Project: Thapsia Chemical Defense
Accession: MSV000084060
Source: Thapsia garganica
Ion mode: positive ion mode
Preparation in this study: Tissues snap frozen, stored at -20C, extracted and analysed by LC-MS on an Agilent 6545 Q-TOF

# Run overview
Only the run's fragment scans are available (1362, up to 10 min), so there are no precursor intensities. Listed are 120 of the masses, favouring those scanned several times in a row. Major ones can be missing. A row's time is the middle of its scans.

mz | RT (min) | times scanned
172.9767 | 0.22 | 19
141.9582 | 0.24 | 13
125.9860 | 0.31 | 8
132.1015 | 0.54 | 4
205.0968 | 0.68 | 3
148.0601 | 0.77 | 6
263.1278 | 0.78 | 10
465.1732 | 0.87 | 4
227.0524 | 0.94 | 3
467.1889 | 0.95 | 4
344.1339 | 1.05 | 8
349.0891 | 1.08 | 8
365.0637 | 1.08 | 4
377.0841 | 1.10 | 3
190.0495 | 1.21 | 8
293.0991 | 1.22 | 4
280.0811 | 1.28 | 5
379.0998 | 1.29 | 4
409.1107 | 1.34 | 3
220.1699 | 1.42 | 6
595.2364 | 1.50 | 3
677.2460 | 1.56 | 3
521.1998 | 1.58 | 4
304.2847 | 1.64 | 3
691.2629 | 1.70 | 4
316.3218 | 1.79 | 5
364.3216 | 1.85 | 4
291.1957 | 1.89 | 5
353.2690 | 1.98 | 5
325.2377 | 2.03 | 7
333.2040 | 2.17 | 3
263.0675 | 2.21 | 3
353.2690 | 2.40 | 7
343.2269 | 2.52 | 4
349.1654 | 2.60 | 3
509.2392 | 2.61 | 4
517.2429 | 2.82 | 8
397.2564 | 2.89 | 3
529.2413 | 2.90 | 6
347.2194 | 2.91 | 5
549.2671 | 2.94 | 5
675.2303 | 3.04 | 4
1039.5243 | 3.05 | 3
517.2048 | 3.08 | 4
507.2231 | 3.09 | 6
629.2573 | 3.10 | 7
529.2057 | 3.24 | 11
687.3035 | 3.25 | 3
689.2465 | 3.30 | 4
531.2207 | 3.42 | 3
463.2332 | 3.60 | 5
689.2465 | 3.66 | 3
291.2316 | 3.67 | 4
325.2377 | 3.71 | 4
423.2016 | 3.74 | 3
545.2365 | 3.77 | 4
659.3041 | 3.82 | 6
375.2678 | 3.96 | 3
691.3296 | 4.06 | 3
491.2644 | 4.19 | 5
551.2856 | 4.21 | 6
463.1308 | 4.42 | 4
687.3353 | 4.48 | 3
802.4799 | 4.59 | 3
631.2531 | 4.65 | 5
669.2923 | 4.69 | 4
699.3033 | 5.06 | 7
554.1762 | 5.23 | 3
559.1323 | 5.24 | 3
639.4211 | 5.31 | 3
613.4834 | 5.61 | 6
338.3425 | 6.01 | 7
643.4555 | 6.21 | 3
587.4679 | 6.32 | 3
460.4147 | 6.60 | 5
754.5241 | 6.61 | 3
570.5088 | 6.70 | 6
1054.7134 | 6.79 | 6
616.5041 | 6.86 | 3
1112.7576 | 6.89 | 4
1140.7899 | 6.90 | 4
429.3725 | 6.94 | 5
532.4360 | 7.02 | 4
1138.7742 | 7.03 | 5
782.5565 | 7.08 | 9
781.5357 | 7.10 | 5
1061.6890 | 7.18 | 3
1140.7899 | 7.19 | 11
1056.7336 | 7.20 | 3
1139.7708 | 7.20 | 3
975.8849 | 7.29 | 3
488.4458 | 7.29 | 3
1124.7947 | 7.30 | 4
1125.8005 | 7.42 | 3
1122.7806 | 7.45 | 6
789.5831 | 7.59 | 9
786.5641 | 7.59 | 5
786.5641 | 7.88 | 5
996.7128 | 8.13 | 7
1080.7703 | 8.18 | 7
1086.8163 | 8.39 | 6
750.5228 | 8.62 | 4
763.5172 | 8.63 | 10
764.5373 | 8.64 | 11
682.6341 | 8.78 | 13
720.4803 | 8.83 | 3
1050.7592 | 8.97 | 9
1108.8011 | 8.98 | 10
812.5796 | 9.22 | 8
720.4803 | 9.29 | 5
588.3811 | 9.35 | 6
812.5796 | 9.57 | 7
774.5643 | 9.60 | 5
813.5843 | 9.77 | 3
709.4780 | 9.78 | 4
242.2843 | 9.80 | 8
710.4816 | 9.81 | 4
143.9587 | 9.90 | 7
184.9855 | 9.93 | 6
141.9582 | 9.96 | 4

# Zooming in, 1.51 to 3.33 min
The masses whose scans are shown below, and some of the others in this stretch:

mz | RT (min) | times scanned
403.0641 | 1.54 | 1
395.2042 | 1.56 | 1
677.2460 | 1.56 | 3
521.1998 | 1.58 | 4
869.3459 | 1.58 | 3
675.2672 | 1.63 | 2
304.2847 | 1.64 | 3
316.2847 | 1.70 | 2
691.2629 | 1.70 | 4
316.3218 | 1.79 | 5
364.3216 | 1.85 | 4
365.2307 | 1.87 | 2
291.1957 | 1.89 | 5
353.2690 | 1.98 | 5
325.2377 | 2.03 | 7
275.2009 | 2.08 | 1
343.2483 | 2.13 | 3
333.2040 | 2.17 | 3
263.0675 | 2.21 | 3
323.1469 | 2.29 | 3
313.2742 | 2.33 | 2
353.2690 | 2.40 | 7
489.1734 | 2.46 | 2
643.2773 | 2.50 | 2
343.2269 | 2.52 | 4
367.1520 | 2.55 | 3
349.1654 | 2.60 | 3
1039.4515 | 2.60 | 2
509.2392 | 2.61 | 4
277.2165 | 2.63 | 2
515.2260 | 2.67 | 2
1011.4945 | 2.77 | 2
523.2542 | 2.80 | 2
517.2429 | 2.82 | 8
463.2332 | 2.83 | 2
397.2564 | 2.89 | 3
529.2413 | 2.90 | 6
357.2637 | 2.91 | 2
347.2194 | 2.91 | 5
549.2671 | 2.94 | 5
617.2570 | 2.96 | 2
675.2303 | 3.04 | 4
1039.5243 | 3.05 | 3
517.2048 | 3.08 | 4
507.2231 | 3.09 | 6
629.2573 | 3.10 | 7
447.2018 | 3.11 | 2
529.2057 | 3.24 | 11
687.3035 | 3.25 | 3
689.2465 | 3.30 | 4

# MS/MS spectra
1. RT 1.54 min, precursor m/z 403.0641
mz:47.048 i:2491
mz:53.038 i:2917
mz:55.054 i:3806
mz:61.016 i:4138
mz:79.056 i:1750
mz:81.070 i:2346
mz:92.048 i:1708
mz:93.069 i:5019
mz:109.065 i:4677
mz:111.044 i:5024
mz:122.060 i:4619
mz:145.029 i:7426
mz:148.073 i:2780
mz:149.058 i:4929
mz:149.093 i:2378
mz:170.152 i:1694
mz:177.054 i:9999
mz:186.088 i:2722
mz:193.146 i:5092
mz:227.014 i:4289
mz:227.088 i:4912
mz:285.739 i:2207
C17H16NaO10+; most likely C17H16O10 as [M+Na]+. No structure assigned. A better scan would help confirm this.
Peak assignments:
  47.048 C2H7O+
  53.038 C4H5+
  55.054 C4H7+
  81.070 C6H9+
  93.069 C7H9+
  109.065 C7H9O+
  111.044 C6H7O2+
  145.029 C9H5O2+
  149.058 C7H10NaO2+
  177.054 C10H9O3+
  227.014 C7H8NaO7+

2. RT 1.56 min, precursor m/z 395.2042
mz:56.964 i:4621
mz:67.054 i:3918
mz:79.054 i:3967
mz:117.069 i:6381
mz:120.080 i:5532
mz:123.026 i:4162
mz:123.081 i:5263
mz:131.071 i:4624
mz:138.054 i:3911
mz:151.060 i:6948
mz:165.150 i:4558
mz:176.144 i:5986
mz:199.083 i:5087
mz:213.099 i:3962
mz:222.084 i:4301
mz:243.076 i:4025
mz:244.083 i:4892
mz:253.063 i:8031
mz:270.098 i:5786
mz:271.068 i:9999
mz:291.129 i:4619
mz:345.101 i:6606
Fragments with one fitting formula: 120.080 C8H10N+, 79.054 C6H7+, 67.054 C5H7+. Often a marker: 120.080 (phenylalanine immonium); isomers are possible.

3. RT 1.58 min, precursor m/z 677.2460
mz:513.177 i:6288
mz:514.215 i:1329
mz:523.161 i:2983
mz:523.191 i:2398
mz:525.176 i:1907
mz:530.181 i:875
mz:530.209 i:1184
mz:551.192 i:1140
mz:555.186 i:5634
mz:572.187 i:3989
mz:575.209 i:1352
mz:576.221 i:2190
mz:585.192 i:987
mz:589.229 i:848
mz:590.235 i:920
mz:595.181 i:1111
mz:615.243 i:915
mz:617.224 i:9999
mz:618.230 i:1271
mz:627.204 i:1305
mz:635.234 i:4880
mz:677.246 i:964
Losses from the precursor: C2H2O to 635.234, C2H4O2 to 617.224.

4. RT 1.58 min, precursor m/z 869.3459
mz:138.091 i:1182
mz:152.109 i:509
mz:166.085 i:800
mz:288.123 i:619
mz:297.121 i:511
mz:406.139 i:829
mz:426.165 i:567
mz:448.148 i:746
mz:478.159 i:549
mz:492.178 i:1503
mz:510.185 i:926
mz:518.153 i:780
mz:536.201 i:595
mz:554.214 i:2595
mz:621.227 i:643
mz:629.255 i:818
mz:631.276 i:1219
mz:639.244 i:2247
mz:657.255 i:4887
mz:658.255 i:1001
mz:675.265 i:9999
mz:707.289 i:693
C42H53N4O16+; most likely C42H52N4O16 as [M+H]+. No structure assigned. Likely class: Tetrapyrroles and derivatives.
Peak assignments:
  138.091 C8H12NO+
  288.123 C16H18NO4+
  297.121 C17H17N2O3+
  406.139 C22H20N3O5+
  426.165 C22H24N3O6+
  448.148 C24H22N3O6+
  478.159 C25H24N3O7+
  510.185 C26H28N3O8+
  518.153 C27H24N3O8+
  639.244 C34H39O12+

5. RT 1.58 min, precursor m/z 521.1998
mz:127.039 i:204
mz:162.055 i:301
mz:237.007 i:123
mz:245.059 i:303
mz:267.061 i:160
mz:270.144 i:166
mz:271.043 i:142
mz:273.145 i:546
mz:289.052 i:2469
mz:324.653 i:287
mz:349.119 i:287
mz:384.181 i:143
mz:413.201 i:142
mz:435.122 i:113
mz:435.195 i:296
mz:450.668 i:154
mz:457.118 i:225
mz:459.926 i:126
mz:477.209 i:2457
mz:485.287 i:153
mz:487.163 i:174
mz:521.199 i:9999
C24H34NaO11+; most likely C24H34O11 as [M+Na]+. No structure assigned.
Peak assignments:
  127.039 C6H7O3+
  245.059 C17H9O2+
  267.061 C14H12NaO4+
  273.145 C15H22NaO3+
  435.122 C19H24NaO10+ (C5H10O lost)
  435.195 C21H32NaO8+ (C3H2O3 lost)
  477.209 C23H34NaO9+ (CO2 lost)
  521.199 C24H34NaO11+ (precursor)

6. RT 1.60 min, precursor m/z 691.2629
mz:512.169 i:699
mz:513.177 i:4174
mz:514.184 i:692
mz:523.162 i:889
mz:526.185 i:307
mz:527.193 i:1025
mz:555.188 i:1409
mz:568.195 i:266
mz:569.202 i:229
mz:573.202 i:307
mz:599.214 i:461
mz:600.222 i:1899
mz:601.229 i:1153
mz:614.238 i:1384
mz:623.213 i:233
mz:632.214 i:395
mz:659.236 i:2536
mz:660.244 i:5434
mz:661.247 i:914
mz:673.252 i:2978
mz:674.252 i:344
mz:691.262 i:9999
Losses from the precursor: H2O to 673.252, CH4O to 659.236. Ranked ion formulas (unconfirmed): C38H40N2NaO9+ 0.55; C31H47O15S+ 0.12. Top candidate: [M+Na]+ of C38H40N2O9. If C38H40N2NaO9+: assigned product ions: 673.252 C38H38N2NaO8+, 659.236 C37H36N2NaO8+.

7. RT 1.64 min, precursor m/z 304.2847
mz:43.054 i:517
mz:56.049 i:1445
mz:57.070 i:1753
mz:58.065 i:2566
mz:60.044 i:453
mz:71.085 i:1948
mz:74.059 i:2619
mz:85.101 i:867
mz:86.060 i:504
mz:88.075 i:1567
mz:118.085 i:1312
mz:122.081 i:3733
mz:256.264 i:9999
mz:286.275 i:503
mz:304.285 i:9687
[M+H]+ of C17H37NO3; a weak lead is N,N-bis(2-hydroxyethyl)tridecan-1-amine oxide, CCCCCCCCCCCCC[N+]([O-])(CCO)CCO or something close to it. Likely class: Organonitrogen compounds.
Peak assignments:
  43.054 C3H7+
  56.049 C3H6N+
  57.070 C4H9+
  58.065 C3H8N+
  60.044 C2H6NO+
  71.085 C5H11+
  74.059 C3H8NO+
  85.101 C6H13+
  86.060 C4H8NO+
  88.075 C4H10NO+
  118.085 C5H12NO2+
  122.081 C4H12NO3+
  256.264 C16H34NO+ (CH4O2 lost)
  286.275 C17H36NO2+ (H2O lost)
  304.285 C17H38NO3+ (precursor)

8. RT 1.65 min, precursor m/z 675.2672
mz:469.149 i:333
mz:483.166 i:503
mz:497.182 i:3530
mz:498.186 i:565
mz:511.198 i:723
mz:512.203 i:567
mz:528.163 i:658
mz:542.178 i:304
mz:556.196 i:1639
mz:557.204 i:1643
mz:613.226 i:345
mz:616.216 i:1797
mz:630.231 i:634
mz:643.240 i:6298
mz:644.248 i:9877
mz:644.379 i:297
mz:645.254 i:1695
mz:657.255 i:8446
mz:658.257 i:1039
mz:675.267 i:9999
Losses from the precursor: H2O to 657.255, CH4O to 643.240. Ranked ion formulas (unconfirmed): C34H43O14+ 0.58. Top candidate: [M+H]+ of C34H42O14. If C34H43O14+: fragments: 657.255 C34H41O13+, 643.240 C33H39O13+, 557.204 C29H33O11+, 483.166 C26H27O9+.

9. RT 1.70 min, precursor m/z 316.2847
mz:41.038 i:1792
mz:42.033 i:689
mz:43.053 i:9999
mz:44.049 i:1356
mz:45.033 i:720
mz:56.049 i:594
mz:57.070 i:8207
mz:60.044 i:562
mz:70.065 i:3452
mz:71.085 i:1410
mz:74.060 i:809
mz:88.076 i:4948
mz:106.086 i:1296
C18H38NO3+; most likely C18H37NO3 as [M+H]+. No structure assigned.
Peak assignments:
  41.038 C3H5+
  42.033 C2H4N+
  43.053 C3H7+
  44.049 C2H6N+
  45.033 C2H5O+
  56.049 C3H6N+
  57.070 C4H9+
  60.044 C2H6NO+
  70.065 C4H8N+
  71.085 C5H11+
  74.060 C3H8NO+
  88.076 C4H10NO+
  106.086 C4H12NO2+

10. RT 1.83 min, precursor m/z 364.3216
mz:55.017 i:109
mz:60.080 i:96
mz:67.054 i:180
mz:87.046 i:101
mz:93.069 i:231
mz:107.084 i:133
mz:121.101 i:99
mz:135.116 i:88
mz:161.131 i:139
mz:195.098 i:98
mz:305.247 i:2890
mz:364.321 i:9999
C23H42NO2+; most likely C23H42NO2 as [M]+. No structure assigned.
Peak assignments:
  67.054 C5H7+
  93.069 C7H9+
  107.084 C8H11+
  161.131 C12H17+
  305.247 C20H33O2+ (C3H9N lost)
  364.321 C23H42NO2+ (precursor)

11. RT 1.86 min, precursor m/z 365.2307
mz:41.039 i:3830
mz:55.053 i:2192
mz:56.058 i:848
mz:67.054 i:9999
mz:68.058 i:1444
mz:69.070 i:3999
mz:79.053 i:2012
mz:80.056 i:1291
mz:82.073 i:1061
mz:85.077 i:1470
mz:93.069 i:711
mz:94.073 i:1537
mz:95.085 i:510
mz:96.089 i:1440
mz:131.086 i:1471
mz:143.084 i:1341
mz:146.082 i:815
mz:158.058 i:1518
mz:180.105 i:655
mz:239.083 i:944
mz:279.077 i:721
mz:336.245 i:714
Tentative composition C21H33O5+. A better scan would help confirm this.
Peak assignments:
  41.039 C3H5+
  55.053 C4H7+
  67.054 C5H7+
  69.070 C5H9+
  93.069 C7H9+
  95.085 C7H11+
  131.086 C10H11+

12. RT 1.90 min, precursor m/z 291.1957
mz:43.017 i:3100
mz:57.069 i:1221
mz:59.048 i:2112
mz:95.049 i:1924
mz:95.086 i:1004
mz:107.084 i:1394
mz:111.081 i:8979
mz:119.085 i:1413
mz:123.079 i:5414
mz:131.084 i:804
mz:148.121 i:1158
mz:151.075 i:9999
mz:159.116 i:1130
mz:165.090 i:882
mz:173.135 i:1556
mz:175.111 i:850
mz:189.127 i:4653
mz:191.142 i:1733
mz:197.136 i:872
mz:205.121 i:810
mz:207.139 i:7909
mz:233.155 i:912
Composition C18H27O3+; not identified further.
Peak assignments:
  43.017 C2H3O+
  57.069 C4H9+
  59.048 C3H7O+
  95.049 C6H7O+
  95.086 C7H11+
  107.084 C8H11+
  111.081 C7H11O+
  119.085 C9H11+
  123.079 C8H11O+
  131.084 C10H11+
  151.075 C9H11O2+
  159.116 C12H15+
  165.090 C10H13O2+
  175.111 C12H15O+
  189.127 C13H17O+
  191.142 C13H19O+
  205.121 C13H17O2+ (C5H10O lost)
  207.139 C13H19O2+ (C5H8O lost)

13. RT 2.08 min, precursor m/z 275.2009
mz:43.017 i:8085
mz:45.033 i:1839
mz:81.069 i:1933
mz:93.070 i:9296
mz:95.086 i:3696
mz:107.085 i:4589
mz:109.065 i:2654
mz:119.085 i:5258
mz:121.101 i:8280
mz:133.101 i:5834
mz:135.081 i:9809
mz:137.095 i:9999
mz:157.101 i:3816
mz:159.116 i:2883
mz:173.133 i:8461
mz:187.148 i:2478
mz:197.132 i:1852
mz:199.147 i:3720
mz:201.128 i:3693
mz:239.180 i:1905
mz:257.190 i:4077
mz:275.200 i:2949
Composition C18H27O2+; not identified further. Likely class: Prenol lipids.
Peak assignments:
  43.017 C2H3O+
  45.033 C2H5O+
  81.069 C6H9+
  93.070 C7H9+
  95.086 C7H11+
  107.085 C8H11+
  109.065 C7H9O+
  119.085 C9H11+
  121.101 C9H13+
  133.101 C10H13+
  135.081 C9H11O+
  137.095 C9H13O+
  157.101 C12H13+
  159.116 C12H15+
  173.133 C13H17+
  187.148 C14H19+ (C4H8O2 lost)
  197.132 C15H17+
  199.147 C15H19+ (C3H8O2 lost)
  201.128 C14H17O+ (C4H10O lost)
  239.180 C18H23+ (2 H2O lost)
  257.190 C18H25O+ (H2O lost)
  275.200 C18H27O2+ (precursor)

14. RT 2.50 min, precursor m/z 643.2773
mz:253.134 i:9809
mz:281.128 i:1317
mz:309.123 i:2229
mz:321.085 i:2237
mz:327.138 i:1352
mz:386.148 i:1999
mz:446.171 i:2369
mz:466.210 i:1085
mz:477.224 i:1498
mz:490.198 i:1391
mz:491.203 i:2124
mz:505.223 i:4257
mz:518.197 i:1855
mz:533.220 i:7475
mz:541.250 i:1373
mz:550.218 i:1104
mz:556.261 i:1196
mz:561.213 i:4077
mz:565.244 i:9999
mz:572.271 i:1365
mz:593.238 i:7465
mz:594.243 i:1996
C35H39N4O8+; most likely C35H38N4O8 as [M+H]+. No structure assigned. Likely class: Tetrapyrroles and derivatives.
Peak assignments:
  253.134 C16H17N2O+
  281.128 C17H17N2O2+
  309.123 C18H17N2O3+
  321.085 C18H13N2O4+
  327.138 C23H19O2+
  386.148 C23H20N3O3+
  466.210 C29H28N3O3+
  518.197 C33H28NO5+
  533.220 C32H29N4O4+
  561.213 C33H29N4O5+
  565.244 C33H33N4O5+ (C2H6O3 lost)
  572.271 C33H38N3O6+ (C2HNO2 lost)
  593.238 C34H33N4O6+

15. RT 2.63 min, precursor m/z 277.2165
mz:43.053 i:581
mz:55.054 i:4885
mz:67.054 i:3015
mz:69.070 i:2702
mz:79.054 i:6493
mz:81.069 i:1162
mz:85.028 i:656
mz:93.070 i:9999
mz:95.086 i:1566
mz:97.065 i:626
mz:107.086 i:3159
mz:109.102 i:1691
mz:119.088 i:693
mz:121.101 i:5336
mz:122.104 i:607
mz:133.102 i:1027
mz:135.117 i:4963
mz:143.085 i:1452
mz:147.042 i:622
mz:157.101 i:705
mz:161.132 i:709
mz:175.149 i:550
Composition C18H29O2+; not identified further. Likely class: Fatty Acyls.
Peak assignments:
  43.053 C3H7+
  55.054 C4H7+
  67.054 C5H7+
  69.070 C5H9+
  79.054 C6H7+
  81.069 C6H9+
  85.028 C4H5O2+
  93.070 C7H9+
  95.086 C7H11+
  97.065 C6H9O+
  107.086 C8H11+
  109.102 C8H13+
  121.101 C9H13+
  133.102 C10H13+
  135.117 C10H15+
  143.085 C11H11+
  161.132 C12H17+
  175.149 C13H19+

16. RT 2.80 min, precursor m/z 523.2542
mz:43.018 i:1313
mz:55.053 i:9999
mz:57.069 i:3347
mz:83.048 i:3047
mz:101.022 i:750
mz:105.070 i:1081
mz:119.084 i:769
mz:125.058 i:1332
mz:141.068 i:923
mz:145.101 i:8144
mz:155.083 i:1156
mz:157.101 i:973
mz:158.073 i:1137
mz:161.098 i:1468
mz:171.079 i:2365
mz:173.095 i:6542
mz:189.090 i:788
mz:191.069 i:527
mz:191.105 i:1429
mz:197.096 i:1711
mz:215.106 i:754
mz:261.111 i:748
Composition C27H39O10+; not identified further.
Peak assignments:
  43.018 C2H3O+
  55.053 C4H7+
  57.069 C4H9+
  83.048 C5H7O+
  101.022 C4H5O3+
  105.070 C8H9+
  125.058 C7H9O2+
  141.068 C11H9+
  145.101 C11H13+
  157.101 C12H13+
  158.073 C11H10O+•
  171.079 C12H11O+
  173.095 C12H13O+
  189.090 C12H13O2+
  191.069 C11H11O3+
  191.105 C12H15O2+
  197.096 C14H13O+
  215.106 C14H15O2+
  261.111 C15H17O4+

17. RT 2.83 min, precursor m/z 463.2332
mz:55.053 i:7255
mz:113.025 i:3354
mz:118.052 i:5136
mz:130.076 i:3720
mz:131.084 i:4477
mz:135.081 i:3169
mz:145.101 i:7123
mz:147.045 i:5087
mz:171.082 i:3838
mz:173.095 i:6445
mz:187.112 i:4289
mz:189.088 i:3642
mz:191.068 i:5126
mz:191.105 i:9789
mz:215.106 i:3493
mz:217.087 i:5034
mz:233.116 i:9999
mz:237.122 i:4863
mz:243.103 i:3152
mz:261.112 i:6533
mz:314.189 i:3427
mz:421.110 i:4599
Composition C25H35O8+; not identified further.
Peak assignments:
  55.053 C4H7+
  135.081 C9H11O+
  145.101 C11H13+
  147.045 C9H7O2+
  173.095 C12H13O+
  187.112 C13H15O+
  191.068 C11H11O3+
  191.105 C12H15O2+
  215.106 C14H15O2+
  233.116 C14H17O3+
  243.103 C15H15O3+
  261.112 C15H17O4+
  314.189 C20H26O3+•

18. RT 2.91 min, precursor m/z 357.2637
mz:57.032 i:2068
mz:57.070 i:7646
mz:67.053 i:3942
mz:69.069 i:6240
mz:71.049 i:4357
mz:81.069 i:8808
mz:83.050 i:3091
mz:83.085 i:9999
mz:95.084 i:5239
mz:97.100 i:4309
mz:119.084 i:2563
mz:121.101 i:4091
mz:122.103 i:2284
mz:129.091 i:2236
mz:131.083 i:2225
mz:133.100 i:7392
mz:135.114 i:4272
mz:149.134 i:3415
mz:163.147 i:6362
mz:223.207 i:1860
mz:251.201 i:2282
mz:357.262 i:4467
C20H37O5+; most likely C20H36O5 as [M+H]+. No structure assigned.
Peak assignments:
  57.032 C3H5O+
  57.070 C4H9+
  67.053 C5H7+
  69.069 C5H9+
  71.049 C4H7O+
  81.069 C6H9+
  83.085 C6H11+
  95.084 C7H11+
  97.100 C7H13+
  119.084 C9H11+
  121.101 C9H13+
  129.091 C7H13O2+
  133.100 C10H13+
  163.147 C12H19+
  251.201 C16H27O2+
  357.262 C20H37O5+ (precursor)

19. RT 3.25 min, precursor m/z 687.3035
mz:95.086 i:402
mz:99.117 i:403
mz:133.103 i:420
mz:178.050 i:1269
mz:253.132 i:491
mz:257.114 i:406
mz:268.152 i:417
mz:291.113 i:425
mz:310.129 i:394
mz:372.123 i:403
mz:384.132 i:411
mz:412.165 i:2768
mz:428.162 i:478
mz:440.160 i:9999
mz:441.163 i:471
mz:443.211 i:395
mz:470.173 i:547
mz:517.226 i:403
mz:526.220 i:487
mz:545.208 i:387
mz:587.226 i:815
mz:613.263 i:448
Tentative composition C37H43N4O9+. A better scan would help confirm this.
Peak assignments:
  95.086 C7H11+
  99.117 C7H15+
  178.050 C9H8NO3+
  253.132 C16H17N2O+
  257.114 C11H17N2O5+
  372.123 C23H18NO4+
  384.132 C23H18N3O3+
  412.165 C25H22N3O3+
  428.162 C25H22N3O4+
  440.160 C26H22N3O4+
  470.173 C27H24N3O5+
  517.226 C25H33N4O8+
  613.263 C34H37N4O7+ (C3H6O2 lost)

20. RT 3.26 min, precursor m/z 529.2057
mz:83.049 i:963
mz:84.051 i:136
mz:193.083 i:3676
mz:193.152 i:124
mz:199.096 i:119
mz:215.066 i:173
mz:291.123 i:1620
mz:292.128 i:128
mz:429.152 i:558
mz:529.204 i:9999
Likely Neohelmanthicin A, CC=C(C)C(=O)OC(c1cc(OC)c2c(c1)OCO2)C(C)OC(=O)C(C)(O)C(C)OC(=O)C(C)=CC (C26H34O10, [M+Na]+). Likely class: Benzodioxoles.
Peak assignments:
  83.049 C5H7O+
  193.083 C9H14NaO3+
  215.066 C11H12NaO3+
  291.123 C16H19O5+
  529.204 C26H34NaO10+ (precursor)
Structure candidates for C26H34O10 [M+Na]+, most likely first:
  Neohelmanthicin A, CC=C(C)C(=O)OC(c1cc(OC)c2c(c1)OCO2)C(C)OC(=O)C(C)(O)C(C)OC(=O)C(C)=CC 0.71
  CC=C(C)C(=O)OC(c1cc(OC)c2c(c1)OCO2)C(C)OC(=O)C(C)(OC(=O)C(C)=CC)C(C)O 0.03
  none of these 0.26

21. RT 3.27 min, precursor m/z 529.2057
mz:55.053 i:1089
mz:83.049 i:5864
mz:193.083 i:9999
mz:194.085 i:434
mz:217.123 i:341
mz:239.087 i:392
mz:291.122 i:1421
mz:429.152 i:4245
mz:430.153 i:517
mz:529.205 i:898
Likely Neohelmanthicin A, CC=C(C)C(=O)OC(c1cc(OC)c2c(c1)OCO2)C(C)OC(=O)C(C)(O)C(C)OC(=O)C(C)=CC (C26H34O10, [M+Na]+). Likely class: Benzodioxoles.
Peak assignments:
  55.053 C4H7+
  83.049 C5H7O+
  193.083 C9H14NaO3+
  291.122 C16H19O5+
  529.205 C26H34NaO10+ (precursor)
Structure candidates for C26H34O10 [M+Na]+, most likely first:
  Neohelmanthicin A, CC=C(C)C(=O)OC(c1cc(OC)c2c(c1)OCO2)C(C)OC(=O)C(C)(O)C(C)OC(=O)C(C)=CC 0.72
  CC=C(C)C(=O)OC(c1cc(OC)c2c(c1)OCO2)C(C)OC(=O)C(C)(OC(=O)C(C)=CC)C(C)O 0.03
  none of these 0.25

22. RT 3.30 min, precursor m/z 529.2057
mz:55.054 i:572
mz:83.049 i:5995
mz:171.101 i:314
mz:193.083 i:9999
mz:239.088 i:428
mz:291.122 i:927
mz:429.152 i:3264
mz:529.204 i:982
Likely Neohelmanthicin A, CC=C(C)C(=O)OC(c1cc(OC)c2c(c1)OCO2)C(C)OC(=O)C(C)(O)C(C)OC(=O)C(C)=CC (C26H34O10, [M+Na]+). Likely class: Benzodioxoles.
Peak assignments:
  55.054 C4H7+
  83.049 C5H7O+
  193.083 C9H14NaO3+
  239.088 C10H16NaO5+
  291.122 C16H19O5+
  529.204 C26H34NaO10+ (precursor)
Structure candidates for C26H34O10 [M+Na]+, most likely first:
  Neohelmanthicin A, CC=C(C)C(=O)OC(c1cc(OC)c2c(c1)OCO2)C(C)OC(=O)C(C)(O)C(C)OC(=O)C(C)=CC 0.73
  CC=C(C)C(=O)OC(c1cc(OC)c2c(c1)OCO2)C(C)OC(=O)C(C)(OC(=O)C(C)=CC)C(C)O 0.03
  none of these 0.24

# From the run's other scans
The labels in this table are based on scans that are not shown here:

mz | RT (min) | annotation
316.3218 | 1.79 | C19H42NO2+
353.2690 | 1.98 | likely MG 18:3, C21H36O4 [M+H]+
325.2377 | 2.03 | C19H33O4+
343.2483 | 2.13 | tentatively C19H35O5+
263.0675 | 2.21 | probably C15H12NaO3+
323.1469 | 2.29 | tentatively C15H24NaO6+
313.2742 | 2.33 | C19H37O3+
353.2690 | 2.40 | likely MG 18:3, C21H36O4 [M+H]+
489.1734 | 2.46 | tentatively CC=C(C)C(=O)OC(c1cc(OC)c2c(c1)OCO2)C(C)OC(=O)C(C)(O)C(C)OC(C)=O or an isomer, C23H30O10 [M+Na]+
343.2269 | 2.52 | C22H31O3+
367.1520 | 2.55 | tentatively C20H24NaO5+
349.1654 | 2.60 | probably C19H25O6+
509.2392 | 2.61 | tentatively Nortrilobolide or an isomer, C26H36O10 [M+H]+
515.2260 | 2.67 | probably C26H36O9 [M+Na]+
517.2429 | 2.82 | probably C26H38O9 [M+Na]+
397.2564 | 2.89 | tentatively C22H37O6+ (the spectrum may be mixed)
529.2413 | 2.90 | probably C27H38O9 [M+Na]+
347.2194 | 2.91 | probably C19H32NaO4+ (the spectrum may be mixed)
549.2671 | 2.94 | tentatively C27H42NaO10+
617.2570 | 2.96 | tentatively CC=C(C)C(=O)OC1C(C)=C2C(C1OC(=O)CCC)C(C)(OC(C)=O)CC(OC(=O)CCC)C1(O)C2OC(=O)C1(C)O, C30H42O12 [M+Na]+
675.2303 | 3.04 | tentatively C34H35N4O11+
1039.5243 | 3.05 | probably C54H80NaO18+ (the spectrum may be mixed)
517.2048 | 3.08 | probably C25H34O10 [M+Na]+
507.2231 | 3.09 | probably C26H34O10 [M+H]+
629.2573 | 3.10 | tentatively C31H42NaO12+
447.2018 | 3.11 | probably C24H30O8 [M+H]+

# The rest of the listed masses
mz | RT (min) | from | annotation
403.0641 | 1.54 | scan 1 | probably C17H16O10 [M+Na]+
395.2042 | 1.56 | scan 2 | unassigned
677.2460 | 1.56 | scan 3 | unassigned
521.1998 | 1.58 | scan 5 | probably C24H34O11 [M+Na]+
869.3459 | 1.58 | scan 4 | probably C42H52N4O16 [M+H]+
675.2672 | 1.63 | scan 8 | unassigned
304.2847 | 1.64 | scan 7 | tentatively N,N-bis(2-hydroxyethyl)tridecan-1-amine oxide or an isomer, C17H37NO3 [M+H]+, usually a lab contaminant
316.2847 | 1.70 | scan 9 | probably C18H37NO3 [M+H]+
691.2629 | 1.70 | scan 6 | unassigned
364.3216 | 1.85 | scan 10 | probably C23H42NO2 [M]+
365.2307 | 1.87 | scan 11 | tentatively C21H33O5+
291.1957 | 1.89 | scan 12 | C18H27O3+
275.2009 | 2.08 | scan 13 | C18H27O2+
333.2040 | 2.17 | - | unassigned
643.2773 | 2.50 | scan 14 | probably C35H38N4O8 [M+H]+
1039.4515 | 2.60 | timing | probably [2M+Na]+ of the molecule that gives 509.2392 (tentatively Nortrilobolide or an isomer)
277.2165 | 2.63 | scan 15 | C18H29O2+
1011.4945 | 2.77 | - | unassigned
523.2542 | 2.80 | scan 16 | C27H39O10+
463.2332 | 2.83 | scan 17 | C25H35O8+
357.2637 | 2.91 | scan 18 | probably C20H36O5 [M+H]+
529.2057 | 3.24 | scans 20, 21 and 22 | likely Neohelmanthicin A, C26H34O10 [M+Na]+
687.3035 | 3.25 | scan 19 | tentatively C37H43N4O9+
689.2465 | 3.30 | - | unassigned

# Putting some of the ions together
- At 2.61 min, 2 masses probably come from one molecule, tentatively Nortrilobolide or an isomer (C26H36O10): 509.2392 [M+H]+ and 1039.4515 [2M+Na]+.